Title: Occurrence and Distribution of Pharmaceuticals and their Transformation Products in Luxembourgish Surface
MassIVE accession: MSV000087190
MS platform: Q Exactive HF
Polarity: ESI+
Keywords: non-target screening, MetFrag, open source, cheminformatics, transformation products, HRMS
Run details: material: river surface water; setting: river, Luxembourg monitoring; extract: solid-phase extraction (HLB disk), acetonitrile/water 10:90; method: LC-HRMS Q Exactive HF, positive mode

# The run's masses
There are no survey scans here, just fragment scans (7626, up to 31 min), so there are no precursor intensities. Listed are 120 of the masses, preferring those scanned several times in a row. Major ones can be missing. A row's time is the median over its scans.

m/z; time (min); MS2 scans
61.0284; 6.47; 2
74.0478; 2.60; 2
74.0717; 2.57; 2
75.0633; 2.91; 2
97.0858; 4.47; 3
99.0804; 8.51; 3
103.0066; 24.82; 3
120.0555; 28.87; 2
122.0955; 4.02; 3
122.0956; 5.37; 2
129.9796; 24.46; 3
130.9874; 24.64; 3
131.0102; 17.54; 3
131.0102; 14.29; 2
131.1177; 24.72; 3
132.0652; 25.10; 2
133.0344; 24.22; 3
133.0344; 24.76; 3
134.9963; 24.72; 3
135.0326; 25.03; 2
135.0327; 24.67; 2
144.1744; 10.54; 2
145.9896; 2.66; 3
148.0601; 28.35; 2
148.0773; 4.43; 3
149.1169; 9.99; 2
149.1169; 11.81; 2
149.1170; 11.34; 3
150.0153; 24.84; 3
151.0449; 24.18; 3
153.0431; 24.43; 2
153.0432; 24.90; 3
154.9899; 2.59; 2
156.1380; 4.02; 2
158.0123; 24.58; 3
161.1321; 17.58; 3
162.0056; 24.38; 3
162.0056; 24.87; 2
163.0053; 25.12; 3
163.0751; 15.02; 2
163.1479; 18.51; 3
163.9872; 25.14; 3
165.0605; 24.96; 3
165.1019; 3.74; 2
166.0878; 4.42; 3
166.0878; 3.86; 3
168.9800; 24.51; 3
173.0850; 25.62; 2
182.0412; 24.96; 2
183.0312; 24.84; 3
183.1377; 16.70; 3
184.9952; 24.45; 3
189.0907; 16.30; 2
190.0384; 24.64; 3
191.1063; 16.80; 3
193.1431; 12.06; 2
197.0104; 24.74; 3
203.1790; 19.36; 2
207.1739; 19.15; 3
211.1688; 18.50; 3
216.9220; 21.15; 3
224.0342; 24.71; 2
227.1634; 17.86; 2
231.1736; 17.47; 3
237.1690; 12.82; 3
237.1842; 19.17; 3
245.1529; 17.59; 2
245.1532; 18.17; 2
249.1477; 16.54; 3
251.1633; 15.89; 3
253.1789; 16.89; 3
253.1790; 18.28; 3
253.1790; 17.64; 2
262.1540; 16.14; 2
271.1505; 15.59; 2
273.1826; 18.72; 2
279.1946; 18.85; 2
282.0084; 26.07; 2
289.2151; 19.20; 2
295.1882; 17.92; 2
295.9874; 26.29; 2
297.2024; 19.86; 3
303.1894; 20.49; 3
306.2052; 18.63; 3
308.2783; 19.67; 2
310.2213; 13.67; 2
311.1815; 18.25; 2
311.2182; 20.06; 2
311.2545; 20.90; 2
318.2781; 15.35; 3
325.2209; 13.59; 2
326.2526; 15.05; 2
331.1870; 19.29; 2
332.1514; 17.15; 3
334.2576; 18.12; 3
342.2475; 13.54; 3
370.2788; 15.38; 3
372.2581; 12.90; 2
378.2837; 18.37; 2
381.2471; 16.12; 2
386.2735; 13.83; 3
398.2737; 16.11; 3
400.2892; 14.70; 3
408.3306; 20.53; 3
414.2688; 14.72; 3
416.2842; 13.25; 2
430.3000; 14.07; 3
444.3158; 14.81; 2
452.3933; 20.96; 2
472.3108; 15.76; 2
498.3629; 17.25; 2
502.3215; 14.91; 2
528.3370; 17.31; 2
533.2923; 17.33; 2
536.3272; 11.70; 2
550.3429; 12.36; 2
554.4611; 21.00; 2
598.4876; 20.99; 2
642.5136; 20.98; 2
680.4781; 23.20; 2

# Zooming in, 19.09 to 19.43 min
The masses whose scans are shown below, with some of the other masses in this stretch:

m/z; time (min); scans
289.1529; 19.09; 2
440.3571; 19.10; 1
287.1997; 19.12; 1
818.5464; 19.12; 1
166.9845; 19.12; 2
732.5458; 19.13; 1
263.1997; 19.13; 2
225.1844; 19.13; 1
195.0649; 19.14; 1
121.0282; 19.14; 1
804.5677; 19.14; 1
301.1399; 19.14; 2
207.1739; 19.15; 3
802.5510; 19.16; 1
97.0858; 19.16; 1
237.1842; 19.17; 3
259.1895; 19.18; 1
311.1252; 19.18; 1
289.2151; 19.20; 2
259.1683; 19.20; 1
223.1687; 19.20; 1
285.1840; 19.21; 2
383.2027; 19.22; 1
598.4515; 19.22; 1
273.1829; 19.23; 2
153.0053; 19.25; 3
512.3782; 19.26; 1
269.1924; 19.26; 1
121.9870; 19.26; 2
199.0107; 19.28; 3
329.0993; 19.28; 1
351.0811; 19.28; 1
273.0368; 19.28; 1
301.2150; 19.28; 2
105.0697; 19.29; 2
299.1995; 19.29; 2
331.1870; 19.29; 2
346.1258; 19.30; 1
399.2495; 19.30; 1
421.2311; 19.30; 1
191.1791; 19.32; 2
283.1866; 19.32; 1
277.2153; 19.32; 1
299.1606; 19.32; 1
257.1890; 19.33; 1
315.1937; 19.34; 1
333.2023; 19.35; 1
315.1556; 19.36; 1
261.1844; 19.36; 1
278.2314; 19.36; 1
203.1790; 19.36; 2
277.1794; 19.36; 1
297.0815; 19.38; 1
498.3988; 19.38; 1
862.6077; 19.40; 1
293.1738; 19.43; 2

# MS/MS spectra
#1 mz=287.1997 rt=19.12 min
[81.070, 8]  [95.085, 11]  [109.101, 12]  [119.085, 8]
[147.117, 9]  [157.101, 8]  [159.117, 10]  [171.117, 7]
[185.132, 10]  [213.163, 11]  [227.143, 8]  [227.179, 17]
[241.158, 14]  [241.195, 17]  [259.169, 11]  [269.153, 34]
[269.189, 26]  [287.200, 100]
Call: Composition C19H27O2+; not identified further.
Peaks:
81.070 C6H9+
95.085 C7H11+
109.101 C8H13+
119.085 C9H11+
147.117 C11H15+
157.101 C12H13+
159.117 C12H15+
171.117 C13H15+
185.132 C14H17+
213.163 C16H21+
227.143 C16H19O+
227.179 C17H23+
241.158 C17H21O+
241.195 C18H25+
259.169 C17H23O2+
269.189 C19H25O+
287.200 C19H27O2+ (precursor)

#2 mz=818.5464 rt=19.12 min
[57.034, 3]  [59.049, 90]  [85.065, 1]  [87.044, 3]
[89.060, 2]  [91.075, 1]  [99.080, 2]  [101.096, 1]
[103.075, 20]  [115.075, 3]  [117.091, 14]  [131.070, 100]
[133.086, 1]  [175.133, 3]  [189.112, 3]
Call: Best ion formula, uncertain: C39H80NO16+.
Peaks:
59.049 C3H7O+
103.075 C5H11O2+
117.091 C6H13O2+
131.070 C6H11O3+

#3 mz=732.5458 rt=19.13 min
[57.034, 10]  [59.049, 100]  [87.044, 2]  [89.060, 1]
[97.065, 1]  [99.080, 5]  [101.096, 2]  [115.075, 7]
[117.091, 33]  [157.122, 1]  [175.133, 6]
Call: PPG (12), CC(O)COC(C)COC(C)COC(C)COC(C)COC(C)COC(C)COC(C)COC(C)COC(C)COC(C)COC(C)CO; C36H74O13, [M+NH4]+. No standard was run. Likely class: Organooxygen compounds.
Peaks:
57.034 C3H5O+
59.049 C3H7O+
99.080 C6H11O+
115.075 C6H11O2+
117.091 C6H13O2+
175.133 C9H19O3+
Candidates for C36H74O13 [M+NH4]+, with the chance of each:
PPG (12), CC(O)COC(C)COC(C)COC(C)COC(C)COC(C)COC(C)COC(C)COC(C)COC(C)COC(C)COC(C)CO, p=95%
none of these, p=5%

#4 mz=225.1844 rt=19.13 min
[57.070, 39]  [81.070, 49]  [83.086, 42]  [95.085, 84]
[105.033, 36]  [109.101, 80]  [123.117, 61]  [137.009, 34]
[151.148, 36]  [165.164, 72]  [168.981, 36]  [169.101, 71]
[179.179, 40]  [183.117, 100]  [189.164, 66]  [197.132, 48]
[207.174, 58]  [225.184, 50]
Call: Composition C14H25O2+; not identified further.
Peaks:
57.070 C4H9+
81.070 C6H9+
83.086 C6H11+
95.085 C7H11+
109.101 C8H13+
123.117 C9H15+
151.148 C11H19+
165.164 C12H21+
179.179 C13H23+
189.164 C14H21+
207.174 C14H23O+
225.184 C14H25O2+ (precursor)

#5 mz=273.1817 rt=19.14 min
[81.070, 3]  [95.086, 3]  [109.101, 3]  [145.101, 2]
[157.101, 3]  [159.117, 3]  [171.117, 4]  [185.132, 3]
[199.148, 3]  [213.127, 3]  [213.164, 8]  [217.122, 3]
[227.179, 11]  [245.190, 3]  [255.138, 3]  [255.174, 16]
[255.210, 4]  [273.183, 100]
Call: Best ion formula, uncertain: C16H26NaO2+.

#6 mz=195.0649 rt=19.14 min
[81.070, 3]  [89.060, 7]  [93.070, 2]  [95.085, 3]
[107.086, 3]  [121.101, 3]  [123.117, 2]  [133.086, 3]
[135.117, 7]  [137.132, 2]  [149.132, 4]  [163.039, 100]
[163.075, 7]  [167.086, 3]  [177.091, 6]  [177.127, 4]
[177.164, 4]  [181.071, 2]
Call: Ion C10H11O4+, likely [M+H]+ of C10H10O4; structure open. Likely class: Benzene and substituted derivatives.
Peaks:
163.039 C9H7O3+

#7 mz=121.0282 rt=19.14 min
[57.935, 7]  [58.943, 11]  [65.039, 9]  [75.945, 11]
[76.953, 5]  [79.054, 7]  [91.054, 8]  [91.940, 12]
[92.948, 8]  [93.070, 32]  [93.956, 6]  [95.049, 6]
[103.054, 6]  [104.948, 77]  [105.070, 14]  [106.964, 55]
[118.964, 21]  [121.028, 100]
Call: Best ion formula, uncertain: C7H5O2+. Much of the strong signal is not assigned to this ion.

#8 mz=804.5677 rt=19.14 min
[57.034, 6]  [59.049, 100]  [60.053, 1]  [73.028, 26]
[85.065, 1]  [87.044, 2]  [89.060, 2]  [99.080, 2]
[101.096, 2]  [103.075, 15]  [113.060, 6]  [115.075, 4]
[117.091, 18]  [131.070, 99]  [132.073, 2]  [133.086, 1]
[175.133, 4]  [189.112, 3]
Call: Tentatively CC(O)COC(C)COC(C)COC(C)COC(C)COC(C)COC(C)COC(C)COC(C)COC(C)COC(C)COC(C)COCCC(=O)O (C39H78O15, [M+NH4]+).
Peaks:
57.034 C3H5O+
59.049 C3H7O+
73.028 C3H5O2+
103.075 C5H11O2+
113.060 C6H9O2+
115.075 C6H11O2+
117.091 C6H13O2+
131.070 C6H11O3+
175.133 C9H19O3+
Candidates for C39H78O15 [M+NH4]+, with the chance of each:
CC(O)COC(C)COC(C)COC(C)COC(C)COC(C)COC(C)COC(C)COC(C)COC(C)COC(C)COC(C)COCCC(=O)O, p=66%
none of these, p=34%

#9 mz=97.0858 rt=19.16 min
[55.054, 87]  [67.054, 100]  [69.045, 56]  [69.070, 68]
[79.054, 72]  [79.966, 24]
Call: No formula scored well. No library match.

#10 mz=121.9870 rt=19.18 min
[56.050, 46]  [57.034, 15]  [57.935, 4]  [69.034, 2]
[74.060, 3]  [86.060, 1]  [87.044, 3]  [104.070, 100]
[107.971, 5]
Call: Reads as inorganic or metal-containing ion. A better scan would help confirm this.

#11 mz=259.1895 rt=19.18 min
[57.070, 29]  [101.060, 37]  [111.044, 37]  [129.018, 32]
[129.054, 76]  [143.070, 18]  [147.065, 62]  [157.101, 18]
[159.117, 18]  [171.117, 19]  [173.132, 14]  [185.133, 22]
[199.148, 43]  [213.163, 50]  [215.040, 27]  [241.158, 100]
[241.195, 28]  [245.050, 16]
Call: Ion C14H27O4+, likely [M+H]+ of C14H26O4; structure open.
Peaks:
57.070 C4H9+
101.060 C5H9O2+
111.044 C6H7O2+
129.054 C6H9O3+
143.070 C7H11O3+
147.065 C6H11O4+
157.101 C12H13+
159.117 C12H15+
171.117 C13H15+
173.132 C13H17+
Candidates for C14H26O4 [M+H]+, with the chance of each:
Diisobutyl adipate, CC(C)COC(=O)CCCCC(=O)OCC(C)C, p=27%
dibutyladipate, CCCCOC(=O)CCCCC(=O)OCCCC, p=13%
none of these, p=60%

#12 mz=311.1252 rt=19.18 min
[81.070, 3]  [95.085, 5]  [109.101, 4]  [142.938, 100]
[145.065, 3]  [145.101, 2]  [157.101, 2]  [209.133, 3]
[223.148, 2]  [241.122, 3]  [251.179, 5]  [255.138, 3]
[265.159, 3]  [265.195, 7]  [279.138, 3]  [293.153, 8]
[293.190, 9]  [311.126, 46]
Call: Best ion formula, uncertain: C19H19O4+. The call may need more than this one scan.

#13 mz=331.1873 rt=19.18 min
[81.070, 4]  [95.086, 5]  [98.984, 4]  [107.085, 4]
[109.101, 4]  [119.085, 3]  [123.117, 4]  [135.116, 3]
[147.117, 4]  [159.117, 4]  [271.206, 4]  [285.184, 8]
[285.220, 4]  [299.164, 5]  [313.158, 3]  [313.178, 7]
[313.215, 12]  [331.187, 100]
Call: Precursor loses H2O to 313.178. Small ions: 159.117 C12H15+, 147.117 C11H15+, 135.116 C10H15+, 123.117 C9H15+, 119.085 C9H11+, 109.101 C8H13+, 107.085 C8H11+, 95.086 C7H11+, 81.070 C6H9+. No formula scored well. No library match.

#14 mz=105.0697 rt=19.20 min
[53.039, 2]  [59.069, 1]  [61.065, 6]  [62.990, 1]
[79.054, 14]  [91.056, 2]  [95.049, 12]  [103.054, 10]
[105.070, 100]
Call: Composition C8H9+; not identified further. A better scan would help confirm this.

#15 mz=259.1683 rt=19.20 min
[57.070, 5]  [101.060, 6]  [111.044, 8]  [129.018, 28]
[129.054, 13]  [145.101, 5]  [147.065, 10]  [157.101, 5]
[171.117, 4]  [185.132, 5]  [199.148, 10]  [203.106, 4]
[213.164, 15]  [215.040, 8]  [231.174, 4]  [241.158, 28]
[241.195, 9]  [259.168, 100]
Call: Best ion formula, uncertain: C15H24NaO2+. Another ion of the same compound would help confirm this.

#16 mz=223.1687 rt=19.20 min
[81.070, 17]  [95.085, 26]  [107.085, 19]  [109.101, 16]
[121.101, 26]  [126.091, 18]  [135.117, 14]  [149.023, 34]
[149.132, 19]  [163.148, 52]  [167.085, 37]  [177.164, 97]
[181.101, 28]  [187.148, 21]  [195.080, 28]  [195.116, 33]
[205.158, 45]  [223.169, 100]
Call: Ion C14H23O2+, likely [M+H]+ of C14H22O2; structure open.
Peaks:
81.070 C6H9+
95.085 C7H11+
107.085 C8H11+
109.101 C8H13+
121.101 C9H13+
135.117 C10H15+
149.132 C11H17+
163.148 C12H19+
177.164 C13H21+
187.148 C14H19+
205.158 C14H21O+
223.169 C14H23O2+ (precursor)

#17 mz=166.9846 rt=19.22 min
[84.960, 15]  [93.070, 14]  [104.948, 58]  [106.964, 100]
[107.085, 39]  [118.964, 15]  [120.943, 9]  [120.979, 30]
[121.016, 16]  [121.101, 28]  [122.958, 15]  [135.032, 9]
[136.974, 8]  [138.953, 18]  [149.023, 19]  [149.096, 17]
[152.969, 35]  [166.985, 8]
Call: Reads as inorganic or metal-containing ion.

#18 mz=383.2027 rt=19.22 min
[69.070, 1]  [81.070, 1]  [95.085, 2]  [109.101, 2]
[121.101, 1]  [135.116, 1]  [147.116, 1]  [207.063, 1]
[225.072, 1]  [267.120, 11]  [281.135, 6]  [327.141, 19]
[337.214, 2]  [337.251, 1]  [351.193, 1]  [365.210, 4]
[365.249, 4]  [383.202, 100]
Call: [M+Na]+ of C18H32O7; probably Tributyl citrate, CCCCOC(=O)CC(O)(CC(=O)OCCCC)C(=O)OCCCC or a near isomer.
Peaks:
69.070 C5H9+
81.070 C6H9+
95.085 C7H11+
109.101 C8H13+
121.101 C9H13+
135.116 C10H15+
147.116 C11H15+
207.063 C9H12NaO4+
225.072 C9H14NaO5+
267.120 C12H20NaO5+
281.135 C13H22NaO5+
327.141 C14H24NaO7+
383.202 C18H32NaO7+ (precursor)
Candidates for C18H32O7 [M+Na]+, with the chance of each:
Tributyl citrate, CCCCOC(=O)CC(O)(CC(=O)OCCCC)C(=O)OCCCC, p=49%
tris(2-methylpropyl) 2-hydroxypropane-1,2,3-tricarboxylate, CC(C)COC(=O)CC(O)(CC(=O)OCC(C)C)C(=O)OCC(C)C, p=18%
CCCCOC(=O)CC(CCCC)(OCC(=O)O)C(=O)OCCCC, p=4%
none of these, p=29%

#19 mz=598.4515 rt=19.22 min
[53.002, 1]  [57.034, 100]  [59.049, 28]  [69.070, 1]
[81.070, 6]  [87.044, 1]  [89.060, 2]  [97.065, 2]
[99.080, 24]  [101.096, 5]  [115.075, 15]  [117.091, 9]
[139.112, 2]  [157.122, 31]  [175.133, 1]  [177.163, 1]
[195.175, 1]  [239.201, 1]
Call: Ion C30H64NO10+, likely [M+NH4]+ of C30H60O10; structure open.
Peaks:
57.034 C3H5O+
59.049 C3H7O+
81.070 C6H9+
99.080 C6H11O+
101.096 C6H13O+
115.075 C6H11O2+
117.091 C6H13O2+
157.122 C9H17O2+
Candidates for C30H60O10 [M+NH4]+, with the chance of each:
C=CCOCC(C)OCC(C)OCC(C)OCC(C)OCC(C)OCC(C)OCC(C)OCC(C)OCC(C)O (in silico), p=18%
C=CCOC(C)COC(C)COC(C)COC(C)COC(C)COC(C)COC(C)COC(C)COC(C)CO (in silico), p=5%
none of these, p=77%

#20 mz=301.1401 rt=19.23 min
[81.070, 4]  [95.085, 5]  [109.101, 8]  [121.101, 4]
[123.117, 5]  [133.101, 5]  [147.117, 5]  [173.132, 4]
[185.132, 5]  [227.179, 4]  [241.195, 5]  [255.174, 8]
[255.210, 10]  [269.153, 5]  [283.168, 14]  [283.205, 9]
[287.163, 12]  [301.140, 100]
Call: Best ion formula, uncertain: C16H22NaO4+. A better scan would help confirm this.
Peaks:
81.070 C6H9+
95.085 C7H11+
109.101 C8H13+
121.101 C9H13+
123.117 C9H15+
133.101 C10H13+
147.117 C11H15+
173.132 C13H17+
185.132 C14H17+
301.140 C16H22NaO4+ (precursor)
Candidates for C16H22O4 [M+Na]+, with the chance of each:
Dibutyl phthalate, CCCCOC(=O)c1ccccc1C(=O)OCCCC, p=28%
Di-tert-butyl phthalate, CC(C)(C)OC(=O)c1ccccc1C(=O)OC(C)(C)C, p=6%
Diisobutyl phthalate, CC(C)COC(=O)c1ccccc1C(=O)OCC(C)C, p=6%
none of these, p=60%

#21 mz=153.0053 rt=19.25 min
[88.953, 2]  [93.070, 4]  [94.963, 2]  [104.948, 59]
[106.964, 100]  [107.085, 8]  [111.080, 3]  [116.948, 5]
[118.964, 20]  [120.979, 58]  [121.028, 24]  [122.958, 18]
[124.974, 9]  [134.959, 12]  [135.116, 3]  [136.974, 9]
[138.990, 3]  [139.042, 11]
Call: Reads as inorganic or metal-containing ion.

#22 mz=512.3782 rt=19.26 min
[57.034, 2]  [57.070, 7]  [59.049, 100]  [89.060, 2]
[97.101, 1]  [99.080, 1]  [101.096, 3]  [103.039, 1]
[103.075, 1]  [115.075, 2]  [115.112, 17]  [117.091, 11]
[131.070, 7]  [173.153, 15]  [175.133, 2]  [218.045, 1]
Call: Candidate ion formulas, none certain: C25H54NO9+, score 0.51. The first would be C25H50O9 as [M+NH4]+. If C25H54NO9+: assigned product ions: 173.153 C10H21O2+, 131.070 C6H11O3+, 117.091 C6H13O2+, 115.112 C7H15O+, 59.049 C3H7O+, 57.070 C4H9+. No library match.

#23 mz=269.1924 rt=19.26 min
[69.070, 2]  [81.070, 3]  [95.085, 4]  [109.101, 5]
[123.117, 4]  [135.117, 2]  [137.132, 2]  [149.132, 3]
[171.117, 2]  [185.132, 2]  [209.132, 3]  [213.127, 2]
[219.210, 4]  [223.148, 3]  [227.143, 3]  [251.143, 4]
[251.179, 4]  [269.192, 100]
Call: Small ions: 149.132 C11H17+, 137.132 C10H17+, 135.117 C10H15+, 123.117 C9H15+, 109.101 C8H13+, 95.085 C7H11+, 81.070 C6H9+, 69.070 C5H9+. No formula scored well. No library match.

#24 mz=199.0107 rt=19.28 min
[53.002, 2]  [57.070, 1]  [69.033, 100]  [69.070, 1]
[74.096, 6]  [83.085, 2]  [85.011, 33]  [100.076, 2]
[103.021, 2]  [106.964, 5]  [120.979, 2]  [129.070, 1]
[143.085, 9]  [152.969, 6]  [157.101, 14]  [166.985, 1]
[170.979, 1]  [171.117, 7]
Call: Reads as nickel adduct ion (NiC4H13O5+). A better scan would help confirm this.

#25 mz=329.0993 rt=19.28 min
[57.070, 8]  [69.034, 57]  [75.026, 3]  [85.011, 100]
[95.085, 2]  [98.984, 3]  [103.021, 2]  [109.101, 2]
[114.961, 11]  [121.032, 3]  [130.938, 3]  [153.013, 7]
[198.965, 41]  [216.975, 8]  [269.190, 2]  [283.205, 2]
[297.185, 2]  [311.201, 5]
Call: Ion C12H26O4PS2+, likely [M+H]+ of C12H25O4PS2; structure open. Another ion of the same compound would help confirm this.
Peaks:
57.070 C4H9+
69.034 C4H5O+
85.011 C4H5S+
114.961 H4O3PS+
198.965 C4H8O3PS2+
216.975 C4H10O4PS2+

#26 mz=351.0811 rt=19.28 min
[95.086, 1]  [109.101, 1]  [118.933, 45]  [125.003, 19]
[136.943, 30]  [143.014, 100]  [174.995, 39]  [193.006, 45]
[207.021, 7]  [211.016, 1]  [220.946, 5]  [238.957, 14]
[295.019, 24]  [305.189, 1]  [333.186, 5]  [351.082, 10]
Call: Appears at about the same time as scan 25, and the two masses fit one molecule, C12H25O4PS2, as [M+H]+ there and [M+Na]+ here. The ion is then C12H25NaO4PS2+.
Peaks:
125.003 C4H6NaOS+
207.021 C5H13NaO3PS+
220.946 C4H7NaO3PS2+
238.957 C4H9NaO4PS2+
295.019 C8H17NaO4PS2+
351.082 C12H25NaO4PS2+ (precursor)

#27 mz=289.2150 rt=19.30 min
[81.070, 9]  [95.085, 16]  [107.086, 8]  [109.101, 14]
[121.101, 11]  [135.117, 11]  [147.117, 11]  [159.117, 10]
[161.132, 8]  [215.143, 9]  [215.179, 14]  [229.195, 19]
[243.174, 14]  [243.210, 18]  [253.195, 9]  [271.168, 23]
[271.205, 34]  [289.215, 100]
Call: Composition C19H29O2+; not identified further.
Peaks:
81.070 C6H9+
95.085 C7H11+
107.086 C8H11+
109.101 C8H13+
121.101 C9H13+
135.117 C10H15+
147.117 C11H15+
159.117 C12H15+
161.132 C12H17+
215.143 C15H19O+
215.179 C16H23+
229.195 C17H25+
243.174 C17H23O+
243.210 C18H27+
253.195 C19H25+
271.205 C19H27O+
289.215 C19H29O2+ (precursor)

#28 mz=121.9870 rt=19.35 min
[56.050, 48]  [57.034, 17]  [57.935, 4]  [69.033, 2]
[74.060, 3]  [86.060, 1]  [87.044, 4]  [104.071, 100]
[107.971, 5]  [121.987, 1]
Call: Reads as inorganic or metal-containing ion. A better scan would help confirm this.

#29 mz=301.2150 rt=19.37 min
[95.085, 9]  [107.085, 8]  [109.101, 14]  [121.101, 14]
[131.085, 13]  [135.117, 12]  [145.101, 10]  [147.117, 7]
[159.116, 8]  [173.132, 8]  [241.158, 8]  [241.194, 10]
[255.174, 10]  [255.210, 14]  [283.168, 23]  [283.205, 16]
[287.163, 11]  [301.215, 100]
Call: Composition C20H29O2+; not identified further.
Peaks:
95.085 C7H11+
107.085 C8H11+
109.101 C8H13+
121.101 C9H13+
131.085 C10H11+
135.117 C10H15+
145.101 C11H13+
147.117 C11H15+
159.116 C12H15+
173.132 C13H17+
241.158 C17H21O+
241.194 C18H25+
255.174 C18H23O+
255.210 C19H27+
283.205 C20H27O+
301.215 C20H29O2+ (precursor)

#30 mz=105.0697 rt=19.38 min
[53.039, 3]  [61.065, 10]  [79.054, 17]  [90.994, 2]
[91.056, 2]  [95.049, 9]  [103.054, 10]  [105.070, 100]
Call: Composition C8H9+; not identified further.

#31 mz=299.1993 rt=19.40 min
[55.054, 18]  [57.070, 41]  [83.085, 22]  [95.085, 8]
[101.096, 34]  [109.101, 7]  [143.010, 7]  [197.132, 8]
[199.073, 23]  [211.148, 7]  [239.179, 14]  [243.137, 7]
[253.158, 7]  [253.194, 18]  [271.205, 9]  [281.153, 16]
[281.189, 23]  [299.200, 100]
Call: Best ion formula, uncertain: C18H28NaO2+. Another ion of the same compound would help confirm this.
Peaks:
55.054 C4H7+
57.070 C4H9+
83.085 C6H11+
95.085 C7H11+
101.096 C6H13O+
109.101 C8H13+
143.010 C7H4NaO2+
197.132 C15H17+
199.073 C11H12NaO2+
211.148 C16H19+
239.179 C18H23+
299.200 C18H28NaO2+ (precursor)

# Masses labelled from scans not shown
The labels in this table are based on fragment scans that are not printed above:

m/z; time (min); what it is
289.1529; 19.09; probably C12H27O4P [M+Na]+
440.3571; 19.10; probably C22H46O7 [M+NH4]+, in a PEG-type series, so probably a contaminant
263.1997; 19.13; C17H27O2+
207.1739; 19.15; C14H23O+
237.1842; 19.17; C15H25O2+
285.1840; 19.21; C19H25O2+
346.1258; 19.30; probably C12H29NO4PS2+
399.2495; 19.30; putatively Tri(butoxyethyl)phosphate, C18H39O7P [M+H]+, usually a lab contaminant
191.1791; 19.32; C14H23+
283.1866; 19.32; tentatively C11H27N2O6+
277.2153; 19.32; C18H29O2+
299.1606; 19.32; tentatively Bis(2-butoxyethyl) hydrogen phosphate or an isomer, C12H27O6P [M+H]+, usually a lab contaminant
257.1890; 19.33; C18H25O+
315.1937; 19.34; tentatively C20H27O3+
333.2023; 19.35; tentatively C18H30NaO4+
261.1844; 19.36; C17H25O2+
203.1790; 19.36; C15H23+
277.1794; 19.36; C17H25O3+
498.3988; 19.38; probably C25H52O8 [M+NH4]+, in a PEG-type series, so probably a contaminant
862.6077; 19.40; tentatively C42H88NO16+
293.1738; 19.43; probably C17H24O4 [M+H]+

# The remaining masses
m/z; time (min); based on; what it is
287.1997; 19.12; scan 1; C19H27O2+
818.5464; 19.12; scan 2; tentatively C39H80NO16+
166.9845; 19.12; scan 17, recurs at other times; probably an inorganic or metal-containing ion (perhaps background, or a peak's tail)
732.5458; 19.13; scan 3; PPG (12), C36H74O13 [M+NH4]+, usually a lab contaminant
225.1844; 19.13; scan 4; C14H25O2+
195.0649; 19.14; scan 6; probably C10H10O4 [M+H]+
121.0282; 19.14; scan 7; tentatively C7H5O2+ (the spectrum may be mixed)
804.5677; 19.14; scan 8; tentatively CC(O)COC(C)COC(C)COC(C)COC(C)COC(C)COC(C)COC(C)COC(C)COC(C)COC(C)COC(C)COCCC(=O)O, C39H78O15 [M+NH4]+, usually a lab contaminant
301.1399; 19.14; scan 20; tentatively C16H22NaO4+
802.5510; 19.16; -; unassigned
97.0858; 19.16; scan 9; unassigned
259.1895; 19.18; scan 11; probably C14H26O4 [M+H]+
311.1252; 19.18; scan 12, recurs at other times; tentatively C19H19O4+ (perhaps background, or a peak's tail)
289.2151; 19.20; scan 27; C19H29O2+
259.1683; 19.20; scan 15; tentatively C15H24NaO2+
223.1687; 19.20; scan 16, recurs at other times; probably C14H22O2 [M+H]+ (perhaps background, or a peak's tail)
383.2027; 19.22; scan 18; likely Tributyl citrate or an isomer, C18H32O7 [M+Na]+, usually a lab contaminant
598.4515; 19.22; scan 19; probably C30H60O10 [M+NH4]+
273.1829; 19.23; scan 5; tentatively C16H26NaO2+
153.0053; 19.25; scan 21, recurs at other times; probably an inorganic or metal-containing ion (perhaps background, or a peak's tail)
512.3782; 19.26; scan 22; unassigned
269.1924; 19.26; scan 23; unassigned
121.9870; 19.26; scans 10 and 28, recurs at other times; probably an inorganic or metal-containing ion (perhaps background, or a peak's tail)
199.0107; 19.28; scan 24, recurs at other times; probably a nickel adduct ion (perhaps background, or a peak's tail)
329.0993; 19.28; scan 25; probably C12H25O4PS2 [M+H]+
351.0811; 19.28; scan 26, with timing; probably [M+Na]+ of the molecule that gives 329.0993 (C12H25O4PS2)
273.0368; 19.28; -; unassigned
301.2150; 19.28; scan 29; C20H29O2+
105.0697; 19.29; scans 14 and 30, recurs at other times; probably C8H9+ (perhaps background, or a peak's tail)
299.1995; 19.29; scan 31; tentatively C18H28NaO2+
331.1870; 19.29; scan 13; unassigned
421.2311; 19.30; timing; probably [M+Na]+ of the molecule that gives 399.2495 (putatively Tri(butoxyethyl)phosphate), usually a lab contaminant
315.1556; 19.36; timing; probably [M+Na]+ of the molecule that gives 293.1738 (C17H24O4)
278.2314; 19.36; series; probably an ethoxylated polymer, one of a series with steps of C2H4O
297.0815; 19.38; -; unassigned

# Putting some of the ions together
- At 19.28 min, 2 masses probably come from one molecule, C12H25O4PS2: 329.0993 [M+H]+ and 351.0811 [M+Na]+.
- At 19.30 min, 2 masses probably come from one molecule, putatively Tri(butoxyethyl)phosphate (C18H39O7P), usually a lab contaminant: 399.2495 [M+H]+ and 421.2311 [M+Na]+.
- At 19.43 min, 2 masses probably come from one molecule, C17H24O4: 293.1738 [M+H]+ and 315.1556 [M+Na]+.